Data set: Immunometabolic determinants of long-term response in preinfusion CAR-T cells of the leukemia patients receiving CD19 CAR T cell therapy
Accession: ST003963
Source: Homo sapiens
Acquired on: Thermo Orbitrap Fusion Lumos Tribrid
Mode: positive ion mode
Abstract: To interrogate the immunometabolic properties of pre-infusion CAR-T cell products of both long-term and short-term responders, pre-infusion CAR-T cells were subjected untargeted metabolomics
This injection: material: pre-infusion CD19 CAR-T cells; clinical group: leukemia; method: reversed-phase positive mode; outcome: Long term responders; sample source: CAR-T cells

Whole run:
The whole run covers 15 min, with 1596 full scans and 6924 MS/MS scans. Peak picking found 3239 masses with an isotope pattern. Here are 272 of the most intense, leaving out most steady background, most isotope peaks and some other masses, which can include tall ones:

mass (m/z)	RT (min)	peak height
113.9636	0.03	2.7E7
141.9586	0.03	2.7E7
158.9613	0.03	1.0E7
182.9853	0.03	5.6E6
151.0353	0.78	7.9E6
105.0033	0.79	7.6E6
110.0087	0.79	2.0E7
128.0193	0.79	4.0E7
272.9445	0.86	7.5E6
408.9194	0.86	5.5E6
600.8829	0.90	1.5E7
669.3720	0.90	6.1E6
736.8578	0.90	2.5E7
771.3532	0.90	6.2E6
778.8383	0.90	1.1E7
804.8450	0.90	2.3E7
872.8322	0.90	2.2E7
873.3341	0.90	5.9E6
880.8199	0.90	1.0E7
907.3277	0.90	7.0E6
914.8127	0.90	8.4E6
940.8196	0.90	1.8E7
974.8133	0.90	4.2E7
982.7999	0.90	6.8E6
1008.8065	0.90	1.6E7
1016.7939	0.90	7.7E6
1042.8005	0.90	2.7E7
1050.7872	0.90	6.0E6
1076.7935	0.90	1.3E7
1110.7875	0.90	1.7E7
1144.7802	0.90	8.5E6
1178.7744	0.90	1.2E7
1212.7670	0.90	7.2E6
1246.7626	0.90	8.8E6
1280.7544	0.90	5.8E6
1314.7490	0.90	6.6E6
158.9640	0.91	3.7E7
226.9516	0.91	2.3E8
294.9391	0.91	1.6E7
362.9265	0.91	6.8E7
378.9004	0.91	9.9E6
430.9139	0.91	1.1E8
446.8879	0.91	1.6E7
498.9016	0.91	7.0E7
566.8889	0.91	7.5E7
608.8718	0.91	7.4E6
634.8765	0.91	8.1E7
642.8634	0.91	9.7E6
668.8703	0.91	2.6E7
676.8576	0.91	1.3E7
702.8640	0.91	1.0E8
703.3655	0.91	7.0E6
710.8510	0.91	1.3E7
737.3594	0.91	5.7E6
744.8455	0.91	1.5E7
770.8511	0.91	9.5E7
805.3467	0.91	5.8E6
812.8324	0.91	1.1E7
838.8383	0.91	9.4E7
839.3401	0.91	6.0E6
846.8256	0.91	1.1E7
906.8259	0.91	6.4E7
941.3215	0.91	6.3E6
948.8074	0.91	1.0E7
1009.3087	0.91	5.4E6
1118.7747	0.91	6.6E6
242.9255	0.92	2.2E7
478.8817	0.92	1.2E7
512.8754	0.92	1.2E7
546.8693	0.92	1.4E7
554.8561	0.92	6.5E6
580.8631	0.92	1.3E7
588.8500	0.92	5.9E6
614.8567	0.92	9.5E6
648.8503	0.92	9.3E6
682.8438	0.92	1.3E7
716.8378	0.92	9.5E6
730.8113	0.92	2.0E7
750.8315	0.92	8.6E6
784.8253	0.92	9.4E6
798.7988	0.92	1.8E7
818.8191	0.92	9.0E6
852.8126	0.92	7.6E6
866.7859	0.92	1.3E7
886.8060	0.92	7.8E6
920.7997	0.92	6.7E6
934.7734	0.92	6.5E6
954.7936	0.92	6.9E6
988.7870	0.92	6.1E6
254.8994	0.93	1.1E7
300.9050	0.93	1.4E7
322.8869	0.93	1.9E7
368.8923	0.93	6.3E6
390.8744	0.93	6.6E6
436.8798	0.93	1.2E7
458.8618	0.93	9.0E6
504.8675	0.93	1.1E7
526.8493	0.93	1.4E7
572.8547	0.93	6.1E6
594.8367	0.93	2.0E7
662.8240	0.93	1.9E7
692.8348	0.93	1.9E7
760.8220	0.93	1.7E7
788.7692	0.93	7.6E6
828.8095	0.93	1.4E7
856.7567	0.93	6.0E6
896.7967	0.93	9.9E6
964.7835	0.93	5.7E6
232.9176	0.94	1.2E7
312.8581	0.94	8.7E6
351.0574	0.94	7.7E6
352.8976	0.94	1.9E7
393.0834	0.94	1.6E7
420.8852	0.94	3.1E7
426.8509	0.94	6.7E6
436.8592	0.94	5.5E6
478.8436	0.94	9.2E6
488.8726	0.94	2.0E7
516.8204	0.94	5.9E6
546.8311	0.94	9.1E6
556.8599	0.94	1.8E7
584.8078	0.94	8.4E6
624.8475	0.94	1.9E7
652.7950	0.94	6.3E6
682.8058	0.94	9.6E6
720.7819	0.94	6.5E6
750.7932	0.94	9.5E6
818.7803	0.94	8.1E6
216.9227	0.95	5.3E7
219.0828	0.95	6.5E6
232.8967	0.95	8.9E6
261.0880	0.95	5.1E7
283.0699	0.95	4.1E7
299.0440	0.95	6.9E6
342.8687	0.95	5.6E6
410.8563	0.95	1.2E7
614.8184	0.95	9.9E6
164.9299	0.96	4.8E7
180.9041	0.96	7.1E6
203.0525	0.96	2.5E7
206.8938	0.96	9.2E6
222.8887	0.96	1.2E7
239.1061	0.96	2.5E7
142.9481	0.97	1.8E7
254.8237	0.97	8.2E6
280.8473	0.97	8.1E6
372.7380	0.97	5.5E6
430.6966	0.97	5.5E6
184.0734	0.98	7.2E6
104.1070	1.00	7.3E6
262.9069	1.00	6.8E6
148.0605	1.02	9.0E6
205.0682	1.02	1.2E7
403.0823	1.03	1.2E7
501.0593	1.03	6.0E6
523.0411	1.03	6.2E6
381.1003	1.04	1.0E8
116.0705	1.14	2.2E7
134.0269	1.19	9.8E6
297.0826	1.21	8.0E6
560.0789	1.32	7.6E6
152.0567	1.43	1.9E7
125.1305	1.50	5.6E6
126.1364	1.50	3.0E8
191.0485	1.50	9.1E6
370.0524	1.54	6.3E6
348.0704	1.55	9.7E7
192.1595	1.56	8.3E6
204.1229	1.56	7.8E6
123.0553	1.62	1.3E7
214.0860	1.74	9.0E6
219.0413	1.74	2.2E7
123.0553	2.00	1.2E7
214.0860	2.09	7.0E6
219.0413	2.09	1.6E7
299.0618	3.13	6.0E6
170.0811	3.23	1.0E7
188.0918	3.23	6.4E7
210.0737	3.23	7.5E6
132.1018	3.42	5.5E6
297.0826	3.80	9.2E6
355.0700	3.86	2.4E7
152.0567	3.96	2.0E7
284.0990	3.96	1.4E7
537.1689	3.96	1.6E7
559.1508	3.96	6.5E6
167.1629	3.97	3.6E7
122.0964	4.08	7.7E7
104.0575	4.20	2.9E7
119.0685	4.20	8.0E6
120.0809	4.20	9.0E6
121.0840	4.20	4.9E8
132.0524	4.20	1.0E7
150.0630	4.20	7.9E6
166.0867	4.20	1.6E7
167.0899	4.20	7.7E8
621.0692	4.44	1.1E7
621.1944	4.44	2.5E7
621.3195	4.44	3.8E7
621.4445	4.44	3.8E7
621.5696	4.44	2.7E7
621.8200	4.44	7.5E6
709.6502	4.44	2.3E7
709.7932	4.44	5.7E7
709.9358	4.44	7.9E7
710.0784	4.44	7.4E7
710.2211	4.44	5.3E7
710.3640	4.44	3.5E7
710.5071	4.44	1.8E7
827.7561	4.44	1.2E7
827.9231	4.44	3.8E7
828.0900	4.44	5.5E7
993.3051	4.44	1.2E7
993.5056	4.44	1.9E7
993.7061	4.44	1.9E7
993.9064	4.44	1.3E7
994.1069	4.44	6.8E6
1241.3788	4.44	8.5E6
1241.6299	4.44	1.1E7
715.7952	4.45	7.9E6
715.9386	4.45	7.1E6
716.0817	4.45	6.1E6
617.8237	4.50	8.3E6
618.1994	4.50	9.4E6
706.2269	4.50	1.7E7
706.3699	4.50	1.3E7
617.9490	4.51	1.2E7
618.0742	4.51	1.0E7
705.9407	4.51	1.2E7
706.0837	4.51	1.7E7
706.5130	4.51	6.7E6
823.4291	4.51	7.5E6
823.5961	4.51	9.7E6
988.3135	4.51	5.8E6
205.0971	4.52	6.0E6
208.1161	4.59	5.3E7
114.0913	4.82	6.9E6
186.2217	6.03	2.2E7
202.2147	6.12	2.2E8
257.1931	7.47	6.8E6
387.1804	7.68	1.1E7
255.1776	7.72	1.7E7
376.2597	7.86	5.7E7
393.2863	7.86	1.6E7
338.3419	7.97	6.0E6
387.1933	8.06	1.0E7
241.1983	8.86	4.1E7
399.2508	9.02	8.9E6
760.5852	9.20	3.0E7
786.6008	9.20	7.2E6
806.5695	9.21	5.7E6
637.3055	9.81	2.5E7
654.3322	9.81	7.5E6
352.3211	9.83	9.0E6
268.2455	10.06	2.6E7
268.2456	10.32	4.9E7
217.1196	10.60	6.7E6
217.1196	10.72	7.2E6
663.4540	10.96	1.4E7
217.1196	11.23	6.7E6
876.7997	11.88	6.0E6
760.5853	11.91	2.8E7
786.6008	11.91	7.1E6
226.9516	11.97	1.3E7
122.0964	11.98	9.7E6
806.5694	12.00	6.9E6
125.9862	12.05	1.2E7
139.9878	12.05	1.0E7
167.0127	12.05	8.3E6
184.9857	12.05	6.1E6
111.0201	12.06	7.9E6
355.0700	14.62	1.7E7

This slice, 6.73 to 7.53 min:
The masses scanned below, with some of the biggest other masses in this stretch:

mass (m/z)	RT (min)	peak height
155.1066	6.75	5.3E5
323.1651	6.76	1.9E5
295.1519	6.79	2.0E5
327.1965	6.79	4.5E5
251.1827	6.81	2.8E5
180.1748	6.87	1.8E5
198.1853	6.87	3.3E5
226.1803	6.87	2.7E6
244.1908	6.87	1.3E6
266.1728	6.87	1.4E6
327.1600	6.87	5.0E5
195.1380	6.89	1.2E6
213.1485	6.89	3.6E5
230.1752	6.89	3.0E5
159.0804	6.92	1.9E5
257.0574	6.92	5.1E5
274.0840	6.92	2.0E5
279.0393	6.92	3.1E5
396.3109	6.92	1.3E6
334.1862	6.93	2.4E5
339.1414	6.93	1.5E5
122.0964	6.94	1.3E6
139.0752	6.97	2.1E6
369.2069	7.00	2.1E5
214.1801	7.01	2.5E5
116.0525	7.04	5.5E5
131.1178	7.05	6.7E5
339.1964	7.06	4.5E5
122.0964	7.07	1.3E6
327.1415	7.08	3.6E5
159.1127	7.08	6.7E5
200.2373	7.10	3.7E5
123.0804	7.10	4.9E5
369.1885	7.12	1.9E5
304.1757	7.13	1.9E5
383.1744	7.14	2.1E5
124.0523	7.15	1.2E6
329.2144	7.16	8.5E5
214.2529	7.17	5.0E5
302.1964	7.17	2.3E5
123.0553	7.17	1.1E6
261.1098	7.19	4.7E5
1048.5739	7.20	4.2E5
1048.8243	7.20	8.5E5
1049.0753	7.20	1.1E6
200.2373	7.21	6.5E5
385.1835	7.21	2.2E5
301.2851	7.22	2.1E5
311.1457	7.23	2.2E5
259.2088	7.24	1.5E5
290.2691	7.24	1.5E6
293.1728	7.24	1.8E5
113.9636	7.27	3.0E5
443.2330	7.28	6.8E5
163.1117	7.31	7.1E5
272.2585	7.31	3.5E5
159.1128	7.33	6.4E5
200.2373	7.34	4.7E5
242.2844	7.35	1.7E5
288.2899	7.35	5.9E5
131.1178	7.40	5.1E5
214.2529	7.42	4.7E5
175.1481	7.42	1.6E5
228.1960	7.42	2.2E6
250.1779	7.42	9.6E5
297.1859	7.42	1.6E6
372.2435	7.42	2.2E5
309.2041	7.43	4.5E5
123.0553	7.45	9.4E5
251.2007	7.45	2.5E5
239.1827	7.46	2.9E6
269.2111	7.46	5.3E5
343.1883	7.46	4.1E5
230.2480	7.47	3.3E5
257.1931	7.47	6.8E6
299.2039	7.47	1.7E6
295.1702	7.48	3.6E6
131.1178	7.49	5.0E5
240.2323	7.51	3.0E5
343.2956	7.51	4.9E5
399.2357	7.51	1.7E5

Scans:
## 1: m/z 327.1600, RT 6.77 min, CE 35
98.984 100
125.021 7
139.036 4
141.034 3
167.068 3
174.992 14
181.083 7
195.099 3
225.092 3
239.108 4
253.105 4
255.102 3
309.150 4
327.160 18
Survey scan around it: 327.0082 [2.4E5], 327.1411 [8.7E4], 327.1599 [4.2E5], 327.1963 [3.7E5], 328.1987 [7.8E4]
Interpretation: Candidate ion formulas, none certain: C15H28NaO4S+ 0.11. The spectrum may be mixed.

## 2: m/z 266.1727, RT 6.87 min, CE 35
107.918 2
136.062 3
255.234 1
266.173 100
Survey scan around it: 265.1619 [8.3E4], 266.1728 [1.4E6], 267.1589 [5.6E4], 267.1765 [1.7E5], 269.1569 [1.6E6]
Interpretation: Composition C13H25NNaO3+; not identified further. This ion alone may not settle the call.

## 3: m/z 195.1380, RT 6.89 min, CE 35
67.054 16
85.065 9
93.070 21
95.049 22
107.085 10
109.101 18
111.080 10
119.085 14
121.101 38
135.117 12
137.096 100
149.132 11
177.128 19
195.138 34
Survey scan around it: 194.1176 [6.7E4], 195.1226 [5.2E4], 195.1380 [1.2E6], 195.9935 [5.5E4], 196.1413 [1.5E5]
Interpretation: Composition C12H19O2+; not identified further.
Peaks: 67.054 C5H7+; 85.065 C5H9O+; 93.070 C7H9+; 95.049 C6H7O+; 107.085 C8H11+ (loss of C4H8O2); 109.101 C8H13+ (loss of C4H6O2); 111.080 C7H11O+ (loss of C5H8O); 119.085 C9H11+ (loss of C3H8O2); 121.101 C9H13+ (loss of C3H6O2); 135.117 C10H15+ (loss of C2H4O2); 137.096 C9H13O+ (loss of C3H6O); 149.132 C11H17+ (loss of CH2O2); 177.128 C12H17O+ (loss of H2O); 195.138 C12H19O2+ (precursor)

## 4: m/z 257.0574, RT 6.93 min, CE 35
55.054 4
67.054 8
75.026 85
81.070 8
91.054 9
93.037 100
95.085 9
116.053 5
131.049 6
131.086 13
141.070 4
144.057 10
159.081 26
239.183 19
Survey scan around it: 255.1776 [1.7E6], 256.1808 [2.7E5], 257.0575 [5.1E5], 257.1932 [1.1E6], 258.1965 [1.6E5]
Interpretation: Low-mass fragments fit 131.086 C10H11+, 95.085 C7H11+, 91.054 C7H7+, 81.070 C6H9+, 67.054 C5H7+. The spectrum may be mixed.

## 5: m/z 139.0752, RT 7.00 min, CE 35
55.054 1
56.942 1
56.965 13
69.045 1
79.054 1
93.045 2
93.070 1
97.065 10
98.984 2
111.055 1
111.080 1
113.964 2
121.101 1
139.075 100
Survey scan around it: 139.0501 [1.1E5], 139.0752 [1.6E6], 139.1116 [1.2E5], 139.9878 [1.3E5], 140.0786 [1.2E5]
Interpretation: Ion formula probably C8H11O2+.

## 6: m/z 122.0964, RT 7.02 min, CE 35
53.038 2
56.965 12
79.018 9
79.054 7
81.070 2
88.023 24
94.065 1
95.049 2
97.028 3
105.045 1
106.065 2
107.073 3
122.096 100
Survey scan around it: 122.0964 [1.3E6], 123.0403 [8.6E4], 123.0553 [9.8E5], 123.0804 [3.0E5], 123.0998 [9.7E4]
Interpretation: Likely formula C8H11N ([M+H]+, ion C8H12N+).

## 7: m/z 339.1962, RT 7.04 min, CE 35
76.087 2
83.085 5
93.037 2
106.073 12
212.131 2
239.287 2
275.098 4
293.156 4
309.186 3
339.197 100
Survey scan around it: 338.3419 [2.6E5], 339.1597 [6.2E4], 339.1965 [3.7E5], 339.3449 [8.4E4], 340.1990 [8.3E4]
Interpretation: Losses from the precursor: CH2O to 309.186. Low-mass fragments fit 83.085 C6H11+, 76.087 C2H10N3+.

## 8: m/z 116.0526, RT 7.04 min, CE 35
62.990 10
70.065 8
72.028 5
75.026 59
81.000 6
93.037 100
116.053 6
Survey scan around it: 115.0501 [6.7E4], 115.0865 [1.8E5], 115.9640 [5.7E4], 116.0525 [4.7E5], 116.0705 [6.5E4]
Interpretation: Reads as aluminium adduct ion (AlC3H9N2O+).

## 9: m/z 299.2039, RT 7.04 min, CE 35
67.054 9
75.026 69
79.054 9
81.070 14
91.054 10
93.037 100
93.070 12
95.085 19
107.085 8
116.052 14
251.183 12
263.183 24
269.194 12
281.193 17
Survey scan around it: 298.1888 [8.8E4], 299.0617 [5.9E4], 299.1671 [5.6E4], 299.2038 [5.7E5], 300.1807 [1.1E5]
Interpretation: Ion formula probably C17H31O2S+.
Peaks: 67.054 C5H7+; 75.026 C3H7S+; 79.054 C6H7+; 81.070 C6H9+; 91.054 C7H7+; 93.037 C3H9OS+; 93.070 C7H9+; 95.085 C7H11+; 107.085 C8H11+; 251.183 C16H27S+ (loss of CH4O2); 263.183 C17H27S+ (loss of 2 H2O); 269.194 C16H29OS+ (loss of CH2O); 281.193 C17H29OS+ (loss of H2O)

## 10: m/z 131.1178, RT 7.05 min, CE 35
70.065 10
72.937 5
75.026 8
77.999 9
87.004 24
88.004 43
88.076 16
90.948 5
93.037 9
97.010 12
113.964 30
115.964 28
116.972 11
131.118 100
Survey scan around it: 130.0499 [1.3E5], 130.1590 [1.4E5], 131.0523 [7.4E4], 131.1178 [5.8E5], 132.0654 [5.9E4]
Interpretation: Ion formula probably C6H15N2O+. Possibly formed in the source. Some main peaks are unassigned, so the spectrum may be mixed.

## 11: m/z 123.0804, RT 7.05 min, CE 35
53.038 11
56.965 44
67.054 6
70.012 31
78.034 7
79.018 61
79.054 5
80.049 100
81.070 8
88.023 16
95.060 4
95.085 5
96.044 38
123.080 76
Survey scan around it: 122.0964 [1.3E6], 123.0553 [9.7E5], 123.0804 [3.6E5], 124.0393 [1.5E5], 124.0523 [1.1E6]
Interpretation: Likely formula C8H10O ([M+H]+, ion C8H11O+). The spectrum may be mixed.

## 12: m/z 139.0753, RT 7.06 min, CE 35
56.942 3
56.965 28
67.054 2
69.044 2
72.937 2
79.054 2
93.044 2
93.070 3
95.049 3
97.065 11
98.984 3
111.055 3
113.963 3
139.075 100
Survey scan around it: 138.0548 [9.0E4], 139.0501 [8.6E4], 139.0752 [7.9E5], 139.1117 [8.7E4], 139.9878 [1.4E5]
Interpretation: Ion formula probably C8H11O2+.

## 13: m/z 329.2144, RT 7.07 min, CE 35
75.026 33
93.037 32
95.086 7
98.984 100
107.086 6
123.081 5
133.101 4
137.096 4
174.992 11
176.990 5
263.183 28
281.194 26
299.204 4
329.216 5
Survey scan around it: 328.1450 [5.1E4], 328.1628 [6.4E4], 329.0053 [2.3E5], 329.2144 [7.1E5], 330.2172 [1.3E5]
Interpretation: Ion formula probably C18H33O3S+. This spectrum alone may not be enough to confirm it.
Peaks: 75.026 C3H7S+; 93.037 C3H9OS+; 95.086 C7H11+; 107.086 C8H11+; 123.081 C8H11O+; 133.101 C10H13+; 137.096 C9H13O+; 263.183 C17H27S+; 281.194 C17H29OS+ (loss of CH4O2); 329.216 C18H33O3S+ (precursor)

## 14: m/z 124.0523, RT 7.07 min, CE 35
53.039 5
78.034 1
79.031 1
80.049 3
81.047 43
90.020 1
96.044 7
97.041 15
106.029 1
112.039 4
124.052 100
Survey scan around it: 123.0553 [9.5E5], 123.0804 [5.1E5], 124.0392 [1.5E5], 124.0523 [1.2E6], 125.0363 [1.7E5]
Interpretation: Losses from the precursor: HCN to 97.041, HNCO to 81.047. Low-mass fragments fit 96.044 C5H6NO+, 80.049 C5H6N+, 53.039 C4H5+. Candidate ion formulas, none certain: C3H11NO2P+ 0.20.

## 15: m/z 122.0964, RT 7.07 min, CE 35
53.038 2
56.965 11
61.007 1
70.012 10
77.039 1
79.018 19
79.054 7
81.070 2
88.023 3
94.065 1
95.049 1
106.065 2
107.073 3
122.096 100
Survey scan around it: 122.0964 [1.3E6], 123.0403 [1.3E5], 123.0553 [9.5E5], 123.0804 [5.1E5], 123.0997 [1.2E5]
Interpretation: Likely formula C8H11N ([M+H]+, ion C8H12N+).

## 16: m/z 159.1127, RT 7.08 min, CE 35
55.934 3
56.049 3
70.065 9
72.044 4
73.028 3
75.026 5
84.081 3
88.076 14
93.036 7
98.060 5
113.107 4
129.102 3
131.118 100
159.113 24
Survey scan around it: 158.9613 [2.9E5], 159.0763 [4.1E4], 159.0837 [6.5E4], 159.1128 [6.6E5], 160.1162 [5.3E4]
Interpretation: Likely 4-(2-hydroxyethyl)piperazine-1-carbaldehyde, O=CN1CCN(CCO)CC1 (C7H14N2O2, [M+H]+). Class: Diazinanes.
Chance of each structure for C7H14N2O2 [M+H]+: 4-(2-hydroxyethyl)piperazine-1-carbaldehyde, O=CN1CCN(CCO)CC1, p=73%; 1-(2-hydroxyethyl)-3-methylpiperazin-2-one, CC1NCCN(CCO)C1=O, p=3%; none of these, p=24%
Peaks: 70.065 C4H8N+ (loss of C3H7NO2); 72.044 C3H6NO+ (loss of C4H9NO); 88.076 C4H10NO+ (loss of C3H5NO); 98.060 C5H8NO+ (loss of C2H7NO); 113.107 C6H13N2+ (loss of CH2O2); 131.118 C6H15N2O+ (loss of CO); 159.113 C7H15N2O2+ (precursor)

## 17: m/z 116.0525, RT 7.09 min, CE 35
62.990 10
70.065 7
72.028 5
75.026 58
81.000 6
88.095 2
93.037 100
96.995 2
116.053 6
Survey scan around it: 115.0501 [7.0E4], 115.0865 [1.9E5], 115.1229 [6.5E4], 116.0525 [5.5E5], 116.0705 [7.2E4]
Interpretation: Reads as aluminium adduct ion (AlC3H9N2O+).

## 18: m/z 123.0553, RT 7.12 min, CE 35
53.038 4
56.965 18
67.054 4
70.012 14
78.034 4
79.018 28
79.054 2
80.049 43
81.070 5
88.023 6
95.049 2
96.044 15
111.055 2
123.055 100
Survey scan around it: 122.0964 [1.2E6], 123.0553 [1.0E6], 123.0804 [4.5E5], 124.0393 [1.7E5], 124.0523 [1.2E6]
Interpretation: Likely Nicotinamide, NC(=O)c1cccnc1 (C6H6N2O, [M+H]+). Class: Pyridines and derivatives.
Chance of each structure for C6H6N2O [M+H]+: Nicotinamide, NC(=O)c1cccnc1, p=87%; none of these, p=13%
Peaks: 53.038 C4H5+ (loss of C2H2N2O); 67.054 C5H7+ (loss of CN2O); 78.034 C5H4N+ (loss of CH3NO); 79.018 C5H3O+ (loss of CH4N2); 80.049 C5H6N+ (loss of HNCO); 96.044 C5H6NO+ (loss of HCN); 123.055 C6H7N2O+ (precursor)

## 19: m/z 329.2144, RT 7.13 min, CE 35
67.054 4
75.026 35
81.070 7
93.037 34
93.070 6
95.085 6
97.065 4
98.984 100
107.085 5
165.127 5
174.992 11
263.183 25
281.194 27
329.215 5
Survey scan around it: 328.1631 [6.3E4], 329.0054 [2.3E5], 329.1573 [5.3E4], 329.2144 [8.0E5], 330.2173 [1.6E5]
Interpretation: Ion formula probably C18H33O3S+. This spectrum alone may not be enough to confirm it.
Peaks: 75.026 C3H7S+; 81.070 C6H9+; 93.037 C3H9OS+; 93.070 C7H9+; 95.085 C7H11+; 107.085 C8H11+; 165.127 C11H17O+; 263.183 C17H27S+; 281.194 C17H29OS+ (loss of CH4O2); 329.215 C18H33O3S+ (precursor)

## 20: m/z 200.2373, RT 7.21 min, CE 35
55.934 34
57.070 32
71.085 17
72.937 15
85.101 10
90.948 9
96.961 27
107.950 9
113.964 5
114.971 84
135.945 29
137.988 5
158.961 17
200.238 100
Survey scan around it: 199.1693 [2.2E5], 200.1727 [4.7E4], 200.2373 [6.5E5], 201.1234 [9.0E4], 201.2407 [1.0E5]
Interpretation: Ion formula probably C13H30N+. This spectrum alone may not be enough to confirm it. Some main peaks are unassigned, so the spectrum may be mixed.

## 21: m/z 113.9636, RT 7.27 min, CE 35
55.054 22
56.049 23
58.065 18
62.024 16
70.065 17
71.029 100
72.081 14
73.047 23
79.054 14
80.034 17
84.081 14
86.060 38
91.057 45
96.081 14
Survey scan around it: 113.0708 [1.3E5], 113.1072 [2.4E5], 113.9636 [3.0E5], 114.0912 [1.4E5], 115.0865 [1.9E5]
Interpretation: No annotation. The spectrum may be mixed.

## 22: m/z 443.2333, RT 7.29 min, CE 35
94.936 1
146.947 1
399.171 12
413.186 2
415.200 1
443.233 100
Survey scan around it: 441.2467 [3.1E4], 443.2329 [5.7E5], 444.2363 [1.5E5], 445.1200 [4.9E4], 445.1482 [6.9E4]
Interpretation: Composition C28H31N2O3+; not identified further. Class: Benzopyrans.
Peaks: 399.171 C25H23N2O3+ (loss of C3H8); 413.186 C26H25N2O3+ (loss of C2H6); 443.233 C28H31N2O3+ (precursor)

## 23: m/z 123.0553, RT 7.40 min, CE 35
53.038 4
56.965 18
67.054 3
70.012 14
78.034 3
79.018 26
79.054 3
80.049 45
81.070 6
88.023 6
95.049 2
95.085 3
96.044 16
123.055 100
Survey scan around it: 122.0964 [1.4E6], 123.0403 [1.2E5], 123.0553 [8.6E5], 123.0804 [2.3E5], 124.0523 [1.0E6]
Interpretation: Likely Nicotinamide, NC(=O)c1cccnc1 (C6H6N2O, [M+H]+). Class: Pyridines and derivatives.
Chance of each structure for C6H6N2O [M+H]+: Nicotinamide, NC(=O)c1cccnc1, p=87%; none of these, p=13%
Peaks: 53.038 C4H5+ (loss of C2H2N2O); 67.054 C5H7+ (loss of CN2O); 78.034 C5H4N+ (loss of CH3NO); 79.018 C5H3O+ (loss of CH4N2); 80.049 C5H6N+ (loss of HNCO); 96.044 C5H6NO+ (loss of HCN); 123.055 C6H7N2O+ (precursor)

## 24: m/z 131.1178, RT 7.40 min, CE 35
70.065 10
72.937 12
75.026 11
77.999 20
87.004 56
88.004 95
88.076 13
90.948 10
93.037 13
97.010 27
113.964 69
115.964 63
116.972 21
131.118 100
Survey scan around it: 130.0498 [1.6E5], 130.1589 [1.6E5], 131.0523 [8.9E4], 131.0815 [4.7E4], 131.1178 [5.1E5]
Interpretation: Ion formula probably C6H15N2O+. Possibly formed in the source. Some main peaks are unassigned, so the spectrum may be mixed.

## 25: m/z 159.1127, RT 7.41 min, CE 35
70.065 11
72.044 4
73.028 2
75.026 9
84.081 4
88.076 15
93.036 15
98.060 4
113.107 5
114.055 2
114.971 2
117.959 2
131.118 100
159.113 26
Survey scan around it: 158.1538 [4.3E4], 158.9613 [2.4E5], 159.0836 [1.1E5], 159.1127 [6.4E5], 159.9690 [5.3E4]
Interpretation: Likely 4-(2-hydroxyethyl)piperazine-1-carbaldehyde, O=CN1CCN(CCO)CC1 (C7H14N2O2, [M+H]+). Class: Diazinanes.
Chance of each structure for C7H14N2O2 [M+H]+: 4-(2-hydroxyethyl)piperazine-1-carbaldehyde, O=CN1CCN(CCO)CC1, p=72%; 1-(2-hydroxyethyl)-3-methylpiperazin-2-one, CC1NCCN(CCO)C1=O, p=3%; none of these, p=25%
Peaks: 70.065 C4H8N+ (loss of C3H7NO2); 84.081 C5H10N+ (loss of C2H5NO2); 88.076 C4H10NO+ (loss of C3H5NO); 113.107 C6H13N2+ (loss of CH2O2); 131.118 C6H15N2O+ (loss of CO); 159.113 C7H15N2O2+ (precursor)

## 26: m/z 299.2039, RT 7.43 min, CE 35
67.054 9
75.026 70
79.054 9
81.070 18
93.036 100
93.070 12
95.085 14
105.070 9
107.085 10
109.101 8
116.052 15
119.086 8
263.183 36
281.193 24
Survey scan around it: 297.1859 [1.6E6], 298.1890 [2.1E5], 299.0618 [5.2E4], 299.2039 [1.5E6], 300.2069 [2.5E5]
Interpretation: Ion formula probably C17H31O2S+.
Peaks: 67.054 C5H7+; 75.026 C3H7S+; 79.054 C6H7+; 81.070 C6H9+; 93.036 C3H9OS+; 93.070 C7H9+; 95.085 C7H11+; 105.070 C8H9+; 107.085 C8H11+; 109.101 C8H13+; 119.086 C9H11+; 263.183 C17H27S+ (loss of 2 H2O); 281.193 C17H29OS+ (loss of H2O)

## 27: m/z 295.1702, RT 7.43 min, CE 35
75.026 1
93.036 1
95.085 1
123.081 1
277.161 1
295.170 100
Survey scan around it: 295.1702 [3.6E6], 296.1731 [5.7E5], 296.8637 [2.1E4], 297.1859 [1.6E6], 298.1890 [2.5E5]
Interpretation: Reads as siloxane background ion. This scan alone may not settle the call.

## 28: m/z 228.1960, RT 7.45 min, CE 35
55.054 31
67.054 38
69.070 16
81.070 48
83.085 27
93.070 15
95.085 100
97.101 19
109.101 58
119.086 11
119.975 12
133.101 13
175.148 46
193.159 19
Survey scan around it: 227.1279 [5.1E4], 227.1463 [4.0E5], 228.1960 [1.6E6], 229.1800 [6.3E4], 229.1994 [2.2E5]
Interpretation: Composition C13H26NO2+; not identified further. Class: Fatty Acyls.
Peaks: 55.054 C4H7+; 67.054 C5H7+; 69.070 C5H9+; 81.070 C6H9+; 83.085 C6H11+; 93.070 C7H9+; 95.085 C7H11+; 97.101 C7H13+; 109.101 C8H13+; 119.086 C9H11+; 133.101 C10H13+; 175.148 C13H19+ (loss of 2 H2O + NH3); 193.159 C13H21O+ (loss of H2O + NH3)

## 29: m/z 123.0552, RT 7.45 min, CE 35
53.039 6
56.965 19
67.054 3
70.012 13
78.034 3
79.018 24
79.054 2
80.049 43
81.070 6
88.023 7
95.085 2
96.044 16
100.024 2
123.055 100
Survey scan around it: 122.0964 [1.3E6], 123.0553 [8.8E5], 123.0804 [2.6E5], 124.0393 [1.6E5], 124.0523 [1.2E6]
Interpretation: Likely Nicotinamide, NC(=O)c1cccnc1 (C6H6N2O, [M+H]+). Class: Pyridines and derivatives.
Chance of each structure for C6H6N2O [M+H]+: Nicotinamide, NC(=O)c1cccnc1, p=87%; none of these, p=13%
Peaks: 53.039 C4H5+ (loss of C2H2N2O); 67.054 C5H7+ (loss of CN2O); 78.034 C5H4N+ (loss of CH3NO); 79.018 C5H3O+ (loss of CH4N2); 80.049 C5H6N+ (loss of HNCO); 96.044 C5H6NO+ (loss of HCN); 123.055 C6H7N2O+ (precursor)

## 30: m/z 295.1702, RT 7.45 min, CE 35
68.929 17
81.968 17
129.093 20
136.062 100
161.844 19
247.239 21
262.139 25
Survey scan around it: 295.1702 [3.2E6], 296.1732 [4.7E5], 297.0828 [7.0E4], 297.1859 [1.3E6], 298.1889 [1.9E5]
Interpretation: Reads as siloxane background ion. This scan alone may not settle the call.

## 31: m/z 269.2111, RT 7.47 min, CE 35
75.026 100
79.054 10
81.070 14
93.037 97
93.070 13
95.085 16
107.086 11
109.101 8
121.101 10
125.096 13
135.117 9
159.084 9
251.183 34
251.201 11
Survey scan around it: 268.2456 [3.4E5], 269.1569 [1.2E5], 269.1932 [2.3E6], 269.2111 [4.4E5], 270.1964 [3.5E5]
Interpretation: Low-mass fragments fit 135.117 C10H15+, 125.096 C8H13O+, 121.101 C9H13+, 109.101 C8H13+, 107.086 C8H11+, 95.085 C7H11+, 93.070 C7H9+, 81.070 C6H9+, 79.054 C6H7+. The spectrum may be mixed.

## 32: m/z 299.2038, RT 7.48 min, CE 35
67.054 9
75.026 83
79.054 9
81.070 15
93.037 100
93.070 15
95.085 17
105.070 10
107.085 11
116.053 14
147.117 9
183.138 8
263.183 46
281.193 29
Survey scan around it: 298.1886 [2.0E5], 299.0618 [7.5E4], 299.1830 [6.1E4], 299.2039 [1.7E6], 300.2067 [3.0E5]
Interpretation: Ion formula probably C17H31O2S+.
Peaks: 67.054 C5H7+; 75.026 C3H7S+; 79.054 C6H7+; 81.070 C6H9+; 93.037 C3H9OS+; 93.070 C7H9+; 95.085 C7H11+; 105.070 C8H9+; 107.085 C8H11+; 147.117 C11H15+; 183.138 C11H19O2+; 263.183 C17H27S+ (loss of 2 H2O); 281.193 C17H29OS+ (loss of H2O)

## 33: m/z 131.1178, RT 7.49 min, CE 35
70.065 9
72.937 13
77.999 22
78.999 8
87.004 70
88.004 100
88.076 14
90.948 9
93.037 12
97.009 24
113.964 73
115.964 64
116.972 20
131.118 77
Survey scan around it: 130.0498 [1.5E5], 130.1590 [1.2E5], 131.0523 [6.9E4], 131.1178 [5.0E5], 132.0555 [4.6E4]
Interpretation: Ion formula probably C6H15N2O+. Possibly formed in the source. Some main peaks are unassigned, so the spectrum may be mixed.

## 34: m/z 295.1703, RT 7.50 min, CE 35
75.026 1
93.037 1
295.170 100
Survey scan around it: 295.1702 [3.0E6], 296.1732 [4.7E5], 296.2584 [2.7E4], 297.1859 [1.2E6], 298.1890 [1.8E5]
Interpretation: Reads as siloxane background ion. This scan alone may not settle the call.

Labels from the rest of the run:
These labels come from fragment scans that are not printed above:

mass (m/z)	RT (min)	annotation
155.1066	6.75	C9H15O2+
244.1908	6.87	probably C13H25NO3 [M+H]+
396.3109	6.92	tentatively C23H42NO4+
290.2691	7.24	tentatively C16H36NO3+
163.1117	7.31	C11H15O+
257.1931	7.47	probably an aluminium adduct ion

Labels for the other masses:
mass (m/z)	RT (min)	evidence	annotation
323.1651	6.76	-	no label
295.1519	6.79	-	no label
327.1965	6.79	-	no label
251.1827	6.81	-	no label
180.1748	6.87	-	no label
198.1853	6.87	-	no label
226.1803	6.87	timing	probably [M+H-H2O]+ of the molecule that gives 244.1908 (C13H25NO3)
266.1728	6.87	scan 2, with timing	probably [M+Na]+ of the molecule that gives 244.1908 (C13H25NO3)
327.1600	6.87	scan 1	no label
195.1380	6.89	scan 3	C12H19O2+
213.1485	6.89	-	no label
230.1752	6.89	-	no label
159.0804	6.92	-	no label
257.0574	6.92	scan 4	no label
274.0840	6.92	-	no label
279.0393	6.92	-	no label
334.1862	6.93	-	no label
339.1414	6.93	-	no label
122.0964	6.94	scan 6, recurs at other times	probably C8H11N [M+H]+ (perhaps background, or a peak's tail)
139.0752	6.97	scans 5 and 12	tentatively C8H11O2+
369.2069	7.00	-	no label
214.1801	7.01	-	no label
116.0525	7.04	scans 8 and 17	probably an aluminium adduct ion
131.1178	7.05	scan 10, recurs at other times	tentatively C6H15N2O+ (the spectrum may be mixed) (perhaps background, or a peak's tail)
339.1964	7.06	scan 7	no label
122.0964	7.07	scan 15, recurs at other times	probably C8H11N [M+H]+ (perhaps background, or a peak's tail)
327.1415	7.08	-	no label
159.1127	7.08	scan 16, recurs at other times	likely 4-(2-hydroxyethyl)piperazine-1-carbaldehyde, C7H14N2O2 [M+H]+, usually a lab contaminant (perhaps background, or a peak's tail)
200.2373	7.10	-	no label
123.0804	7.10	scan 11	probably C8H10O [M+H]+ (the spectrum may be mixed)
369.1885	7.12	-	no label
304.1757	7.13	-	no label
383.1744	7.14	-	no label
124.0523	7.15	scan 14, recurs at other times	no label (perhaps background, or a peak's tail)
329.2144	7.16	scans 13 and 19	tentatively C18H33O3S+
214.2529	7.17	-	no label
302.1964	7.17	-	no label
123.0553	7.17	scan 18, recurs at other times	likely Nicotinamide, C6H6N2O [M+H]+ (perhaps background, or a peak's tail)
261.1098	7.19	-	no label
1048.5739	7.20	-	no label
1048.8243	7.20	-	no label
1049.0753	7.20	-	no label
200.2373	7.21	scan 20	tentatively C13H30N+ (the spectrum may be mixed)
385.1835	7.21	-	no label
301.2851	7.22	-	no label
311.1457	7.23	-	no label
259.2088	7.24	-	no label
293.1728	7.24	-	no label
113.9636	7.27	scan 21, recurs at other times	no label (perhaps background, or a peak's tail)
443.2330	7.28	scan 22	C28H31N2O3+
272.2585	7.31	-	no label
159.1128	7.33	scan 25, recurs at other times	likely 4-(2-hydroxyethyl)piperazine-1-carbaldehyde, C7H14N2O2 [M+H]+, usually a lab contaminant (perhaps background, or a peak's tail)
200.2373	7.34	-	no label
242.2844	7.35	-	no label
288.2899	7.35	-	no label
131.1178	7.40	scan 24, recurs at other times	tentatively C6H15N2O+ (the spectrum may be mixed) (perhaps background, or a peak's tail)
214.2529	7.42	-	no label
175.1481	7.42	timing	probably an in-source fragment of the molecule that gives 228.1960 (C13H26NO2+)
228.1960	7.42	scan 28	C13H26NO2+
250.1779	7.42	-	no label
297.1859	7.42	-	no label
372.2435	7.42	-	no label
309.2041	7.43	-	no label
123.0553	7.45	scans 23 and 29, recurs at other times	likely Nicotinamide, C6H6N2O [M+H]+ (perhaps background, or a peak's tail)
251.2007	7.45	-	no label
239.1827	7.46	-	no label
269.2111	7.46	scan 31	no label
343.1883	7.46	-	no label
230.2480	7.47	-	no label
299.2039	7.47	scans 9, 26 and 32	tentatively C17H31O2S+
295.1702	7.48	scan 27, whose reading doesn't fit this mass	no label
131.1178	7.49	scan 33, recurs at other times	tentatively C6H15N2O+ (the spectrum may be mixed) (perhaps background, or a peak's tail)
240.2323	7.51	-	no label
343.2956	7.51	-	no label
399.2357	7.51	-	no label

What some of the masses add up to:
- At 6.87 min, 3 masses probably come from one molecule, C13H25NO3: 244.1908 [M+H]+, 266.1728 [M+Na]+ and 226.1803 [M+H-H2O]+.